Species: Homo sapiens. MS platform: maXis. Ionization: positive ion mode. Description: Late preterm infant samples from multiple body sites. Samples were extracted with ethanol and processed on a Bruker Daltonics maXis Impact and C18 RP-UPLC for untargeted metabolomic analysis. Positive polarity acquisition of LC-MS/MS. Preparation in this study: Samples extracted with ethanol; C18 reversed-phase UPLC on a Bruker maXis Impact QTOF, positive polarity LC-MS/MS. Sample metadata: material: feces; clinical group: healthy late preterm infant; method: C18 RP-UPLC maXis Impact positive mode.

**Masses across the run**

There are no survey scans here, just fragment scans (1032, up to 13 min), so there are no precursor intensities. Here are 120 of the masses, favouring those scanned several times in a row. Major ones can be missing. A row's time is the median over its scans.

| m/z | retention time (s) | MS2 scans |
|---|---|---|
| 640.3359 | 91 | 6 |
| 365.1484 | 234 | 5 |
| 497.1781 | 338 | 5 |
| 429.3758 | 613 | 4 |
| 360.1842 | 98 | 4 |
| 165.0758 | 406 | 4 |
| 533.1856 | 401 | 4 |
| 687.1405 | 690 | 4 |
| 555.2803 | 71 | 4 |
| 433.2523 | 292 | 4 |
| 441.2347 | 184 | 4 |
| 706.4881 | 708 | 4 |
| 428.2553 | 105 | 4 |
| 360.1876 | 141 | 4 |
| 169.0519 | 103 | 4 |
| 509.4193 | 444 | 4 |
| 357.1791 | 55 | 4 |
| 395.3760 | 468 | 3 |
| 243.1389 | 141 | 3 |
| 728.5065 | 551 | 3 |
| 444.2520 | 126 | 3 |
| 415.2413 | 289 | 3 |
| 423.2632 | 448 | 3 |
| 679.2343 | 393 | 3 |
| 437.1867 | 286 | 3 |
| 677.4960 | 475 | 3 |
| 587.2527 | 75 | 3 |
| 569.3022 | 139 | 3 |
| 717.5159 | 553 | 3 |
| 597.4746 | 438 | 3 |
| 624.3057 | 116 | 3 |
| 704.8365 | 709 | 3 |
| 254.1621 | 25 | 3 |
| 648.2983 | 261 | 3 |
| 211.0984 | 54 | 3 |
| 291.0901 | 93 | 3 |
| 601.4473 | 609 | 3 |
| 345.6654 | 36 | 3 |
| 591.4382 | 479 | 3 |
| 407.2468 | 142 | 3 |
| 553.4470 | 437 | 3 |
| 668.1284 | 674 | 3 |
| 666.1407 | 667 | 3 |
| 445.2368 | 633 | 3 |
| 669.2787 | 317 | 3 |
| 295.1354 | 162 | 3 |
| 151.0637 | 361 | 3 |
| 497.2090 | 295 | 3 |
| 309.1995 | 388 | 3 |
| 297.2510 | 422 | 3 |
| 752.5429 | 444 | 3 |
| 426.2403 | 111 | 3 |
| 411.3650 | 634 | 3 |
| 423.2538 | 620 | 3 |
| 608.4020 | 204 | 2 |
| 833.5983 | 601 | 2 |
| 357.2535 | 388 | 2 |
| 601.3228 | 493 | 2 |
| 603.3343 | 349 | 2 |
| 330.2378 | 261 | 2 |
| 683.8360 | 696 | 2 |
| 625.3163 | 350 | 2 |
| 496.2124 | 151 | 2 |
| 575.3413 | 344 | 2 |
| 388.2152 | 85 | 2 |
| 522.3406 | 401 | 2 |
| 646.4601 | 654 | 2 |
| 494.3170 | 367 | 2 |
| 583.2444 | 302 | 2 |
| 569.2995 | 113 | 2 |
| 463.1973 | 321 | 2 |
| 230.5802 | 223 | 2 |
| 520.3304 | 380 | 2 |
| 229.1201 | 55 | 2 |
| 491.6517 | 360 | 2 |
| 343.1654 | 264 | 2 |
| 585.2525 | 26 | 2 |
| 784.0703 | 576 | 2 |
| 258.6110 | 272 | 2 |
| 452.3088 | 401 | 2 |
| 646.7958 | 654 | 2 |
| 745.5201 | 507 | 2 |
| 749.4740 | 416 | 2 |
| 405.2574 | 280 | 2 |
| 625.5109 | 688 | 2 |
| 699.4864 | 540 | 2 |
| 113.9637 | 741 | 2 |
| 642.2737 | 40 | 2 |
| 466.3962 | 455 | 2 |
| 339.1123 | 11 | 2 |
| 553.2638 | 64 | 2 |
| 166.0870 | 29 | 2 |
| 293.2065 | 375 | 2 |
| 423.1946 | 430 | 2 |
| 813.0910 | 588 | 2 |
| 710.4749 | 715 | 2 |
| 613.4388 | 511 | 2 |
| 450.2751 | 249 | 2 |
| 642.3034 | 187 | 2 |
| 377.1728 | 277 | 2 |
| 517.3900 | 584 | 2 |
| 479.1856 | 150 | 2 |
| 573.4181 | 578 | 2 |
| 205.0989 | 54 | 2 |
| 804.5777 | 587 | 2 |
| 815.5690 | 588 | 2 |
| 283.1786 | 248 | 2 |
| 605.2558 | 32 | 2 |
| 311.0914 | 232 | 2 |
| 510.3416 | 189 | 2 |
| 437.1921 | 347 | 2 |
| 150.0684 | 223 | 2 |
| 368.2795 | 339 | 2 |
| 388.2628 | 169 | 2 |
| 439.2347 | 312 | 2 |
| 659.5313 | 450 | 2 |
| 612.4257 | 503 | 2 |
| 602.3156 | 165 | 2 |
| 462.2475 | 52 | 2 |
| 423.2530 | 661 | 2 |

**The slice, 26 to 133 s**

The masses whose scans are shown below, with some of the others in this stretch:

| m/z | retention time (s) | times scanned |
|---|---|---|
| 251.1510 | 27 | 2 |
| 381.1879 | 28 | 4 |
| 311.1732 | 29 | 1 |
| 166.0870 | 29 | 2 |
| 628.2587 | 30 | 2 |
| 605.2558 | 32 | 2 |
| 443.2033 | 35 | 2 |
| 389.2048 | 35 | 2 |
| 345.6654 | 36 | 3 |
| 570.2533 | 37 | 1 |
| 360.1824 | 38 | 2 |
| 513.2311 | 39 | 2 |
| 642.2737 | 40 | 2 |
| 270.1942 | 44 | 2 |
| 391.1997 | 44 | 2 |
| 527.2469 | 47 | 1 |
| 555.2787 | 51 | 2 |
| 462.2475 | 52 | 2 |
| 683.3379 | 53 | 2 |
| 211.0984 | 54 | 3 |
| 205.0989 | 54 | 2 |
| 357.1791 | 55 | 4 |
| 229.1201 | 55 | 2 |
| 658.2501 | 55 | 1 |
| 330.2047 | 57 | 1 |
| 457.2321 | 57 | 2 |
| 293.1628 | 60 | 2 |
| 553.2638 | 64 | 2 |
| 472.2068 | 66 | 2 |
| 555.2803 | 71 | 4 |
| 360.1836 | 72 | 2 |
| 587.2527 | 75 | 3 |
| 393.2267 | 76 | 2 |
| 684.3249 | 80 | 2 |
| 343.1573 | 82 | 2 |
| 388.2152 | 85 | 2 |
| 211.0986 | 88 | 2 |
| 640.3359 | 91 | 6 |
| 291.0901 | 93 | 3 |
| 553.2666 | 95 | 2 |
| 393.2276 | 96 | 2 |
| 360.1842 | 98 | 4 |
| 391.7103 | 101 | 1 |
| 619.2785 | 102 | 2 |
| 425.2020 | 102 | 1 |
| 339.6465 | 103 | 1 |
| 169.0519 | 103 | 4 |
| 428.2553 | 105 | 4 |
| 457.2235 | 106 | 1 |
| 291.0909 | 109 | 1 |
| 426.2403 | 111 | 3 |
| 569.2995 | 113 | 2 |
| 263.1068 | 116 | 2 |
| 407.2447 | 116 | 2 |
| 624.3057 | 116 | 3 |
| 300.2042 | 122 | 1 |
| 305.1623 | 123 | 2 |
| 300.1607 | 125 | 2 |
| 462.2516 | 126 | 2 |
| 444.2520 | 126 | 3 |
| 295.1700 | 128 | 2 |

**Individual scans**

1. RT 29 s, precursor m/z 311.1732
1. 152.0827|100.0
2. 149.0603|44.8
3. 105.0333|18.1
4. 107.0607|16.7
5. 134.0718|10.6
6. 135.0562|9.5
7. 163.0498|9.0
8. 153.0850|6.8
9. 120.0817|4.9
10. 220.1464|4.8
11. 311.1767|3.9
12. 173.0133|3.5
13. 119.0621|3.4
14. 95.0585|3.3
Ranked ion formulas (unconfirmed): C19H23N2O2+ 0.52; C14H23N4O4+ 0.09. If right, neutral C19H22N2O2, [M+H]+. Under C19H23N2O2+: fragment formulas: 163.0498 C8H7N2O2+, 149.0603 C9H9O2+, 135.0562 C7H7N2O+, 120.0817 C8H10N+, 107.0607 C6H7N2+, 105.0333 C7H5O+.

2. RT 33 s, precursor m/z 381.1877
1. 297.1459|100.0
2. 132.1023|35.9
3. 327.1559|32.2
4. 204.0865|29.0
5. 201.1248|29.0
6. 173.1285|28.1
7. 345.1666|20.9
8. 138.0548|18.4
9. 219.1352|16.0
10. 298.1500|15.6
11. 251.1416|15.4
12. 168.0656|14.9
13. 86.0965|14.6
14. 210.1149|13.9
Ion C15H29N2O9+, likely [M+H]+ of C15H28N2O9; structure open.
Annotated peaks: m/z 86.0965 C5H12N+; m/z 132.1023 C6H14NO2+; m/z 138.0548 C7H8NO2+; m/z 168.0656 C8H10NO3+; m/z 173.1285 C8H17N2O2+; m/z 201.1248 C9H17N2O3+; m/z 204.0865 C8H14NO5+; m/z 219.1352 C9H19N2O4+; m/z 251.1416 C13H19N2O3+; m/z 297.1459 C14H21N2O5+; m/z 327.1559 C15H23N2O6+ (3 H2O lost); m/z 345.1666 C15H25N2O7+ (2 H2O lost)

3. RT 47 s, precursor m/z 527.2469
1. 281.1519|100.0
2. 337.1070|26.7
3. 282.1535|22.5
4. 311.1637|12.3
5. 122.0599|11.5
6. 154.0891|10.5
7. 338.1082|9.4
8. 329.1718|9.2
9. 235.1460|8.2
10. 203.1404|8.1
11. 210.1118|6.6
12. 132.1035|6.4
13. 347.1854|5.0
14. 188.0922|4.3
Ion C21H39N2O13+, likely [M+H]+ of C21H38N2O13; structure open.
Annotated peaks: m/z 122.0599 C7H8NO+; m/z 132.1035 C6H14NO2+; m/z 188.0922 C8H14NO4+; m/z 203.1404 C9H19N2O3+; m/z 210.1118 C11H16NO3+; m/z 337.1070 C8H21N2O12+

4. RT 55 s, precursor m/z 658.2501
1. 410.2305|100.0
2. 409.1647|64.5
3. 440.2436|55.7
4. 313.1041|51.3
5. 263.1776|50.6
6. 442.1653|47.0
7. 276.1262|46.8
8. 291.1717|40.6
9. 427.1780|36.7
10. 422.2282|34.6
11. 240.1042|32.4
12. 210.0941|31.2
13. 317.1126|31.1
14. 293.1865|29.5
Ion C28H40N3O15+, likely [M+H]+ of C28H39N3O15; structure open. This scan alone may not settle the call.
Annotated peaks: m/z 210.0941 C14H12NO+; m/z 240.1042 C15H14NO2+; m/z 293.1865 C16H25N2O3+; m/z 317.1126 C16H17N2O5+; m/z 422.2282 C21H32N3O6+; m/z 442.1653 C15H28N3O12+

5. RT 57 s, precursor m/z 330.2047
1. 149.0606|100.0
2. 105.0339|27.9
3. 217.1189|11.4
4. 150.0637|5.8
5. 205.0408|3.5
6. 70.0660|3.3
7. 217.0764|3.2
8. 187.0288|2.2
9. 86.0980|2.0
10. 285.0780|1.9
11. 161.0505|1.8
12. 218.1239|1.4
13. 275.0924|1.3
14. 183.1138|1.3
Best ion formula, uncertain: C15H28N3O5+. This ion alone may not settle the call.
Annotated peaks: m/z 105.0339 C7H5O+; m/z 149.0606 C9H9O2+; m/z 217.1189 C9H17N2O4+

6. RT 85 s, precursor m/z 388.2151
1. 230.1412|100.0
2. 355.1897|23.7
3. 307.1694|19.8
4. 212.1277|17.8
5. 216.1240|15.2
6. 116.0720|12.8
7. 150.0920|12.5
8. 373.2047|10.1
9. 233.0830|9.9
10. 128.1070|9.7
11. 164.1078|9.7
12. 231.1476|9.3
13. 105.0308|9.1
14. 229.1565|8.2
Fragments with one fitting formula: 116.0720 C5H10NO2+.

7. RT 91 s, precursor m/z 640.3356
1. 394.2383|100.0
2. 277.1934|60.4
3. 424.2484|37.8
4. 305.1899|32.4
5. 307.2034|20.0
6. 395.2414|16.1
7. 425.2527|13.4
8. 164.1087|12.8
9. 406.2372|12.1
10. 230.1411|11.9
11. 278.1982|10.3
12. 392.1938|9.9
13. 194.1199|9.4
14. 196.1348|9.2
Ranked ion formulas (unconfirmed): C32H50NO12+ 0.50. Under C32H50NO12+: peaks explained: 392.1938 C17H30NO9+, 307.2034 C22H27O+, 305.1899 C22H25O+, 277.1934 C21H25+, 230.1411 C11H20NO4+, 196.1348 C11H18NO2+, 194.1199 C11H16NO2+, 164.1087 C10H14NO+.

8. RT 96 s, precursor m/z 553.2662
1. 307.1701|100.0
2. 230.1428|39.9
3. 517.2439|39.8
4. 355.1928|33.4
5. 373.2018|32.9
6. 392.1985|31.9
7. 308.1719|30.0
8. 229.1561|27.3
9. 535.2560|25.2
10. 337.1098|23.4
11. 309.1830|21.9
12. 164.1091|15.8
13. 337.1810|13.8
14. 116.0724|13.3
Ranked ion formulas (unconfirmed): C29H37N4O7+ 0.22. Losses from the precursor: H2O to 535.2560, 2 H2O to 517.2439, C6H12O6 to 373.2018, C12H20O10 to 229.1561. Fragments with one fitting formula: 116.0724 C5H10NO2+.

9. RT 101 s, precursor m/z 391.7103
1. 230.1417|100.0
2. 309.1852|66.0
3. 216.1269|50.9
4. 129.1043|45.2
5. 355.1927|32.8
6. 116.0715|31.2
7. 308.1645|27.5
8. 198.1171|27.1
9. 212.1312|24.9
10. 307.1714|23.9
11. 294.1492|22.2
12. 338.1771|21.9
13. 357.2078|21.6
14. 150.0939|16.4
Fragments with one fitting formula: 129.1043 C6H13N2O+, 116.0715 C5H10NO2+.

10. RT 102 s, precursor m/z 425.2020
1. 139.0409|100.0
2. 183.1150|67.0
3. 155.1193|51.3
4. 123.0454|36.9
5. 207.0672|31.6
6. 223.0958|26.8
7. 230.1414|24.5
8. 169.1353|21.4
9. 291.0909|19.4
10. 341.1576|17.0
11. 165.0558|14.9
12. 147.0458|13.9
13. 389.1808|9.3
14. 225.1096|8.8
Ion C25H29O6+, likely [M+H]+ of C25H28O6; structure open.
Annotated peaks: m/z 123.0454 C7H7O2+; m/z 139.0409 C7H7O3+; m/z 147.0458 C9H7O2+; m/z 165.0558 C9H9O3+; m/z 183.1150 C14H15+; m/z 207.0672 C11H11O4+; m/z 223.0958 C12H15O4+; m/z 341.1576 C24H21O2+

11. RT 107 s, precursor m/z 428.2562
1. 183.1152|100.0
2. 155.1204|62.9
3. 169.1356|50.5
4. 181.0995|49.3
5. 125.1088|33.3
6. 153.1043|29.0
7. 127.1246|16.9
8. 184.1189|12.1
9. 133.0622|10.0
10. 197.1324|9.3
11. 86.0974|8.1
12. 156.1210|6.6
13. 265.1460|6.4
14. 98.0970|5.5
Ion C19H34N5O6+, likely [M+H]+ of C19H33N5O6; structure open. This scan alone may not settle the call.
Annotated peaks: m/z 86.0974 C5H12N+; m/z 98.0970 C6H12N+; m/z 125.1088 C7H13N2+; m/z 127.1246 C7H15N2+; m/z 133.0622 C4H9N2O3+; m/z 153.1043 C8H13N2O+; m/z 169.1356 C9H17N2O+; m/z 197.1324 C15H17+

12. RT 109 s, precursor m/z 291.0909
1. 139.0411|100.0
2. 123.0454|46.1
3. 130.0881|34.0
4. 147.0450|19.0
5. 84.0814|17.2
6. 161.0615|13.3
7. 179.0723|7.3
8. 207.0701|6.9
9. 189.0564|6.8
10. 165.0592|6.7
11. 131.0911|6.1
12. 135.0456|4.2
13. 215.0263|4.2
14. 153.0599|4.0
Ranked ion formulas (unconfirmed): C13H15N4O2S+ 0.51. If right, neutral C13H14N4O2S, [M+H]+. Under C13H15N4O2S+: fragments: 215.0263 C11H7N2OS+, 207.0701 C9H11N4S+, 147.0450 C9H7O2+, 135.0456 C8H7O2+, 123.0454 C7H7O2+, 84.0814 C5H10N+.

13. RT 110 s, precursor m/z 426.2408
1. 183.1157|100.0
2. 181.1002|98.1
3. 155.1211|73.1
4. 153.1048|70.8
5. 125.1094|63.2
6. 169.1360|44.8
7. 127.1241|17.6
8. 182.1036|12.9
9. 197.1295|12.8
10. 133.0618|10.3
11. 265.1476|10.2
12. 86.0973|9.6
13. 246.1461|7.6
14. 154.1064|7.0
Fragments with one fitting formula: 127.1241 C7H15N2+, 125.1094 C7H13N2+, 86.0973 C5H12N+.

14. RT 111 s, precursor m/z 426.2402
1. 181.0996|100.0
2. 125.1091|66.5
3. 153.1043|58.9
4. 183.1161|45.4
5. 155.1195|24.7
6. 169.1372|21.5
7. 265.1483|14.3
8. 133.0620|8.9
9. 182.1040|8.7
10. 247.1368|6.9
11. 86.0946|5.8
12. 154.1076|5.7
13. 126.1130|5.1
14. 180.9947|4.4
Fragments with one fitting formula: 153.1043 C8H13N2O+, 125.1091 C7H13N2+.

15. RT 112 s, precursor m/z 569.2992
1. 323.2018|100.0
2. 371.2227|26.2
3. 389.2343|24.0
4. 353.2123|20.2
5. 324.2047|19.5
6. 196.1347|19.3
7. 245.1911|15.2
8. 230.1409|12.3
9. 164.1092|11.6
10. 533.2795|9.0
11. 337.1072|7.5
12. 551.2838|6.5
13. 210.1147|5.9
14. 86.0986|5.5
Losses from the precursor: C6H12O6 to 389.2343, C12H20O10 to 245.1911.

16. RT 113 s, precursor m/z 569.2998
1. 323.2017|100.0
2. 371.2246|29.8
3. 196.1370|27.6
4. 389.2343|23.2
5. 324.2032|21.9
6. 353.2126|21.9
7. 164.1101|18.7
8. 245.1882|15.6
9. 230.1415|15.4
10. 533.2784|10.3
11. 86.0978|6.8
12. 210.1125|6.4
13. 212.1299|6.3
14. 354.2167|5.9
Losses from the precursor: 2 H2O to 533.2784, C6H12O6 to 389.2343. Fragments with one fitting formula: 86.0978 C5H12N+.

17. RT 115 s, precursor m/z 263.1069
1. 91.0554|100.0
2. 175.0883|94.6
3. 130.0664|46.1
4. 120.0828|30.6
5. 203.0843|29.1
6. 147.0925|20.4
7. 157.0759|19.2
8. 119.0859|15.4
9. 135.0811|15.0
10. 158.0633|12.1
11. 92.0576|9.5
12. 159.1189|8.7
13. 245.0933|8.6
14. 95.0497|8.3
Ranked ion formulas (unconfirmed): C10H19N2O4S+ 0.65. If right, neutral C10H18N2O4S, [M+H]+. Under C10H19N2O4S+: assigned product ions: 245.0933 C10H17N2O3S+, 203.0843 C8H15N2O2S+, 159.1189 C9H19S+, 158.0633 C7H12NOS+, 157.0759 C10H9N2+, 147.0925 C9H11N2+, 135.0811 C9H11O+, 130.0664 C9H8N+, 119.0859 C9H11+, 95.0497 C6H7O+, 91.0554 C7H7+. Losses from the precursor: C2H4O2 to 203.0843.

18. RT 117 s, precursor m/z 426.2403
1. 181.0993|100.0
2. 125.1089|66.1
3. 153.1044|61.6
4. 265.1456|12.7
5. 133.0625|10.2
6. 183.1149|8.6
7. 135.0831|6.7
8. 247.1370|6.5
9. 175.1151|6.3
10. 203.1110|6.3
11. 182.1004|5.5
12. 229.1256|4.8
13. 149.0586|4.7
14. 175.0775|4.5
Fragments with one fitting formula: 153.1044 C8H13N2O+, 125.1089 C7H13N2+.

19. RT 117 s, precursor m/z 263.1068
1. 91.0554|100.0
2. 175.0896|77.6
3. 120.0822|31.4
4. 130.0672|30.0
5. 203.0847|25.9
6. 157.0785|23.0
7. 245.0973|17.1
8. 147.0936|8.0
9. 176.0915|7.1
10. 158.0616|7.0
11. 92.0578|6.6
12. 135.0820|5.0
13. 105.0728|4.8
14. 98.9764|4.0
Ranked ion formulas (unconfirmed): C10H19N2O4S+ 0.60. If right, neutral C10H18N2O4S, [M+H]+. Under C10H19N2O4S+: assigned product ions: 245.0973 C10H17N2O3S+, 203.0847 C8H15N2O2S+, 175.0896 C7H15N2OS+, 158.0616 C10H8NO+, 157.0785 C7H13N2S+, 135.0820 C9H11O+, 120.0822 C8H10N+, 105.0728 C5H13S+, 91.0554 C7H7+. Losses from the precursor: H2O to 245.0973, C2H4O2 to 203.0847.

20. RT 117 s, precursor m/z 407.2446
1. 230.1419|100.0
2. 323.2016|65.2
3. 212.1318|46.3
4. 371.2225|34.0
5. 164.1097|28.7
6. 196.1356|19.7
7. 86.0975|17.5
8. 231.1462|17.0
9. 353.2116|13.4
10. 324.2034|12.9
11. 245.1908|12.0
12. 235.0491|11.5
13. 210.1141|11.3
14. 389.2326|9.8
Losses from the precursor: 2 H2O to 371.2225, 3 H2O to 353.2116, C6H10O5 to 245.1908. Fragments with one fitting formula: 86.0975 C5H12N+. Often a marker: 86.0975 (leucine or isoleucine immonium); isomers are possible.

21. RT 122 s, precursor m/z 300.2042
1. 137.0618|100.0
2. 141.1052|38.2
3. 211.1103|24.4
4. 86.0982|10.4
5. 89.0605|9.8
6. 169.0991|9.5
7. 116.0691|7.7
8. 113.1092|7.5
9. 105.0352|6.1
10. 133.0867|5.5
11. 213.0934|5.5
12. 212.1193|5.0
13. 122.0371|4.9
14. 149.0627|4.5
Likely Hexaethylene glycol, OCCOCCOCCOCCOCCOCCO (C12H26O7, [M+NH4]+). This scan alone may not settle the call.
Annotated peaks: m/z 89.0605 C4H9O2+ (piece *CCOCCO); m/z 105.0352 C7H5O+; m/z 133.0867 C6H13O3+ (piece *CCOCCOCCO); m/z 137.0618 C8H9O2+
Candidates for C12H26O7 [M+NH4]+, with the chance of each: Hexaethylene glycol, OCCOCCOCCOCCOCCOCCO 0.80; not listed 0.20

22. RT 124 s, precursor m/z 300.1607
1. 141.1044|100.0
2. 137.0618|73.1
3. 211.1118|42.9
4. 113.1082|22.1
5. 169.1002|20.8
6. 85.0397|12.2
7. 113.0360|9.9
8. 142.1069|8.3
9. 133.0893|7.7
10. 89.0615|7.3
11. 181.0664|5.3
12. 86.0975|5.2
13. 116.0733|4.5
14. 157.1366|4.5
Fragments with one fitting formula: 141.1044 C7H13N2O+, 113.1082 C6H13N2+, 89.0615 C4H9O2+, 86.0975 C5H12N+, 85.0397 C3H5N2O+.

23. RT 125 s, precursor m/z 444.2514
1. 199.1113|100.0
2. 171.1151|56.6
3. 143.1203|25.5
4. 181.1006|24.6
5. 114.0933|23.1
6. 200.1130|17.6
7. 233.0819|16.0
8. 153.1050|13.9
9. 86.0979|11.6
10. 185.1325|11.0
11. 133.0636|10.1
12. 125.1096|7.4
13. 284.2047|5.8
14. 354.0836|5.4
Best ion formula, uncertain: C19H34N5O7+. This scan alone may not settle the call.
Annotated peaks: m/z 86.0979 C5H12N+; m/z 114.0933 C6H12NO+; m/z 171.1151 C8H15N2O2+; m/z 181.1006 C14H13+; m/z 185.1325 C14H17+; m/z 199.1113 C14H15O+

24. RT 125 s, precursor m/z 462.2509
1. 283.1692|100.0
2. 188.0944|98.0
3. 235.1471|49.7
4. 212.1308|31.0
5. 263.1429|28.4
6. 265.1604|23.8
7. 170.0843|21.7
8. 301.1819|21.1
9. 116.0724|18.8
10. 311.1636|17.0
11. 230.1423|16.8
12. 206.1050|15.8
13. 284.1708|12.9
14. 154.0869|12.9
Ion C20H36N3O9+, likely [M+H]+ of C20H35N3O9; structure open. This scan alone may not settle the call.
Annotated peaks: m/z 116.0724 C5H10NO2+; m/z 154.0869 C8H12NO2+; m/z 265.1604 C19H21O+; m/z 283.1692 C19H23O2+; m/z 301.1819 C19H25O3+

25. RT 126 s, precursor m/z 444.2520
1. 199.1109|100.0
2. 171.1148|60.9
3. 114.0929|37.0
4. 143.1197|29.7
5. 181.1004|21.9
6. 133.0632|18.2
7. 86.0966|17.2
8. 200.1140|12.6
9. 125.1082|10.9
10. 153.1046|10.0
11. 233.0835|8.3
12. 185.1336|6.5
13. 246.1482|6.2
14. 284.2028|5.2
Fragments with one fitting formula: 125.1082 C7H13N2+, 86.0966 C5H12N+. Often a marker: 86.0966 (leucine or isoleucine immonium); isomers are possible.

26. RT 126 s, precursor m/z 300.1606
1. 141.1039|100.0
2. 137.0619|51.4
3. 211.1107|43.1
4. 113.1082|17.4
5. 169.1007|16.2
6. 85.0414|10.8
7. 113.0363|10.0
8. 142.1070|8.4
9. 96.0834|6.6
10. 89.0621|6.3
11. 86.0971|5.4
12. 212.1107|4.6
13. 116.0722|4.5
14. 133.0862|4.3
Fragments with one fitting formula: 113.1082 C6H13N2+, 86.0971 C5H12N+, 85.0414 C3H5N2O+.

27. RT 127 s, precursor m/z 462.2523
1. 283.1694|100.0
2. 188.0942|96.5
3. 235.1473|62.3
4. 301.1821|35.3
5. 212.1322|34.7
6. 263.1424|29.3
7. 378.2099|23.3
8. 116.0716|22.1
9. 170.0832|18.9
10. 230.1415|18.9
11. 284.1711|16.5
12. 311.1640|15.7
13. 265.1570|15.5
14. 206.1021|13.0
Fragments with one fitting formula: 116.0716 C5H10NO2+.

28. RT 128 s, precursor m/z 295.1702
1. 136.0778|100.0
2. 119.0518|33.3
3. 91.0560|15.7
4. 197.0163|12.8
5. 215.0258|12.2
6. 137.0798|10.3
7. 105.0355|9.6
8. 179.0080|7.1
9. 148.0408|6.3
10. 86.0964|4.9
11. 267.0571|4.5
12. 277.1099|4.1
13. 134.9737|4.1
Ranked ion formulas (unconfirmed): C12H27N2O4S+ 0.24.

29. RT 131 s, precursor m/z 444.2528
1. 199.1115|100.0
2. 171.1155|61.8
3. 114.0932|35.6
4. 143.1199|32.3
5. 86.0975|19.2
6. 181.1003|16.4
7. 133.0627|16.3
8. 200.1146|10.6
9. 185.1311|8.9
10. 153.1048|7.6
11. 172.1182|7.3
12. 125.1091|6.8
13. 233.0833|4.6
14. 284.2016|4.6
Fragments with one fitting formula: 143.1199 C7H15N2O+, 125.1091 C7H13N2+, 114.0932 C6H12NO+, 86.0975 C5H12N+. Often a marker: 86.0975 (leucine or isoleucine immonium); isomers are possible.

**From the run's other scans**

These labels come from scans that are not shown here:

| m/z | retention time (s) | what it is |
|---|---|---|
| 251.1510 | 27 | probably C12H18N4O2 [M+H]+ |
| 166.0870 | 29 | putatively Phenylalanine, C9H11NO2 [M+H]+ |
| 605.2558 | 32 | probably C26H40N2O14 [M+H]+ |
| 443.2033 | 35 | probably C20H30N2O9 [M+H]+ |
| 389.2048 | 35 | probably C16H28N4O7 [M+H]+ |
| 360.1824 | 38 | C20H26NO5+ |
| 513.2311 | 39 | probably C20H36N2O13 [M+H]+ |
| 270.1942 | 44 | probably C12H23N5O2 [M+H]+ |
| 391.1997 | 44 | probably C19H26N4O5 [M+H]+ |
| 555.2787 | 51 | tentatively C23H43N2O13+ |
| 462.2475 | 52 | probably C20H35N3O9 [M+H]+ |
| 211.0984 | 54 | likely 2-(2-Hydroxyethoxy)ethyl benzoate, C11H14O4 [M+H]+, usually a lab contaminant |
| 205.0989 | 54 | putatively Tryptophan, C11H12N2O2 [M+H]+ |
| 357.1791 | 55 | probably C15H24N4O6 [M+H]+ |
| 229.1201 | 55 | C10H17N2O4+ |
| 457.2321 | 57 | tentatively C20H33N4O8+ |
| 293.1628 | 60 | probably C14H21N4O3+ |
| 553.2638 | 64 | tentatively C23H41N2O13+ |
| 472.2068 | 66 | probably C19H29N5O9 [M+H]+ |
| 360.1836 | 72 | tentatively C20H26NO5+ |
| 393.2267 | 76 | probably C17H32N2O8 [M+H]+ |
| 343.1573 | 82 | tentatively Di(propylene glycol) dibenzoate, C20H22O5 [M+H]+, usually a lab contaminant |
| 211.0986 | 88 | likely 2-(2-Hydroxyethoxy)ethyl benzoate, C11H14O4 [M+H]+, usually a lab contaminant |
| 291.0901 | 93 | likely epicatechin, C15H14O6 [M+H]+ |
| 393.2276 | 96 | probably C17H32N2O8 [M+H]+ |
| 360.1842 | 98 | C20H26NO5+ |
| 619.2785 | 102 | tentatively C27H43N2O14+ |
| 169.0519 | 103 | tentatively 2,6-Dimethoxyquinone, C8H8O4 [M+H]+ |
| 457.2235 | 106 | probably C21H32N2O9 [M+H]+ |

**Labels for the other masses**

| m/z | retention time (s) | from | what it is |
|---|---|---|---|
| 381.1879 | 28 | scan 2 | probably C15H28N2O9 [M+H]+ |
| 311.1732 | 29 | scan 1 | unassigned |
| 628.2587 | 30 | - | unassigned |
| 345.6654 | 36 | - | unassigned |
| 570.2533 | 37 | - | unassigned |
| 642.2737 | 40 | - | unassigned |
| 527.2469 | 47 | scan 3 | probably C21H38N2O13 [M+H]+ |
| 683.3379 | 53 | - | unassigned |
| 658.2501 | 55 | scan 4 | probably C28H39N3O15 [M+H]+ |
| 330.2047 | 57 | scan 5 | tentatively C15H28N3O5+ |
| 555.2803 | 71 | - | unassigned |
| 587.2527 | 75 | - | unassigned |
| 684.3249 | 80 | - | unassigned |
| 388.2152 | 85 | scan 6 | unassigned |
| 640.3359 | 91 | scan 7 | unassigned |
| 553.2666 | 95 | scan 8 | unassigned |
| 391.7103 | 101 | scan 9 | unassigned |
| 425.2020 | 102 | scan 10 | probably C25H28O6 [M+H]+ |
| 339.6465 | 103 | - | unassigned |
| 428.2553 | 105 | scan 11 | probably C19H33N5O6 [M+H]+ |
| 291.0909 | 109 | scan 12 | unassigned |
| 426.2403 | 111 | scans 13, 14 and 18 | unassigned |
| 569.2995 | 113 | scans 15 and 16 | unassigned |
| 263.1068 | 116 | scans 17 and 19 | unassigned |
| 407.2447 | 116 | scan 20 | unassigned |
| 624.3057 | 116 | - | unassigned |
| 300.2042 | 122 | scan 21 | likely Hexaethylene glycol, C12H26O7 [M+NH4]+, usually a lab contaminant |
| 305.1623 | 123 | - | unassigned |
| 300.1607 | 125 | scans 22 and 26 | unassigned |
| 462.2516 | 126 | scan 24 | probably C20H35N3O9 [M+H]+ |
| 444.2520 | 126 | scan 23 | tentatively C19H34N5O7+ |
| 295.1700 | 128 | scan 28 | unassigned |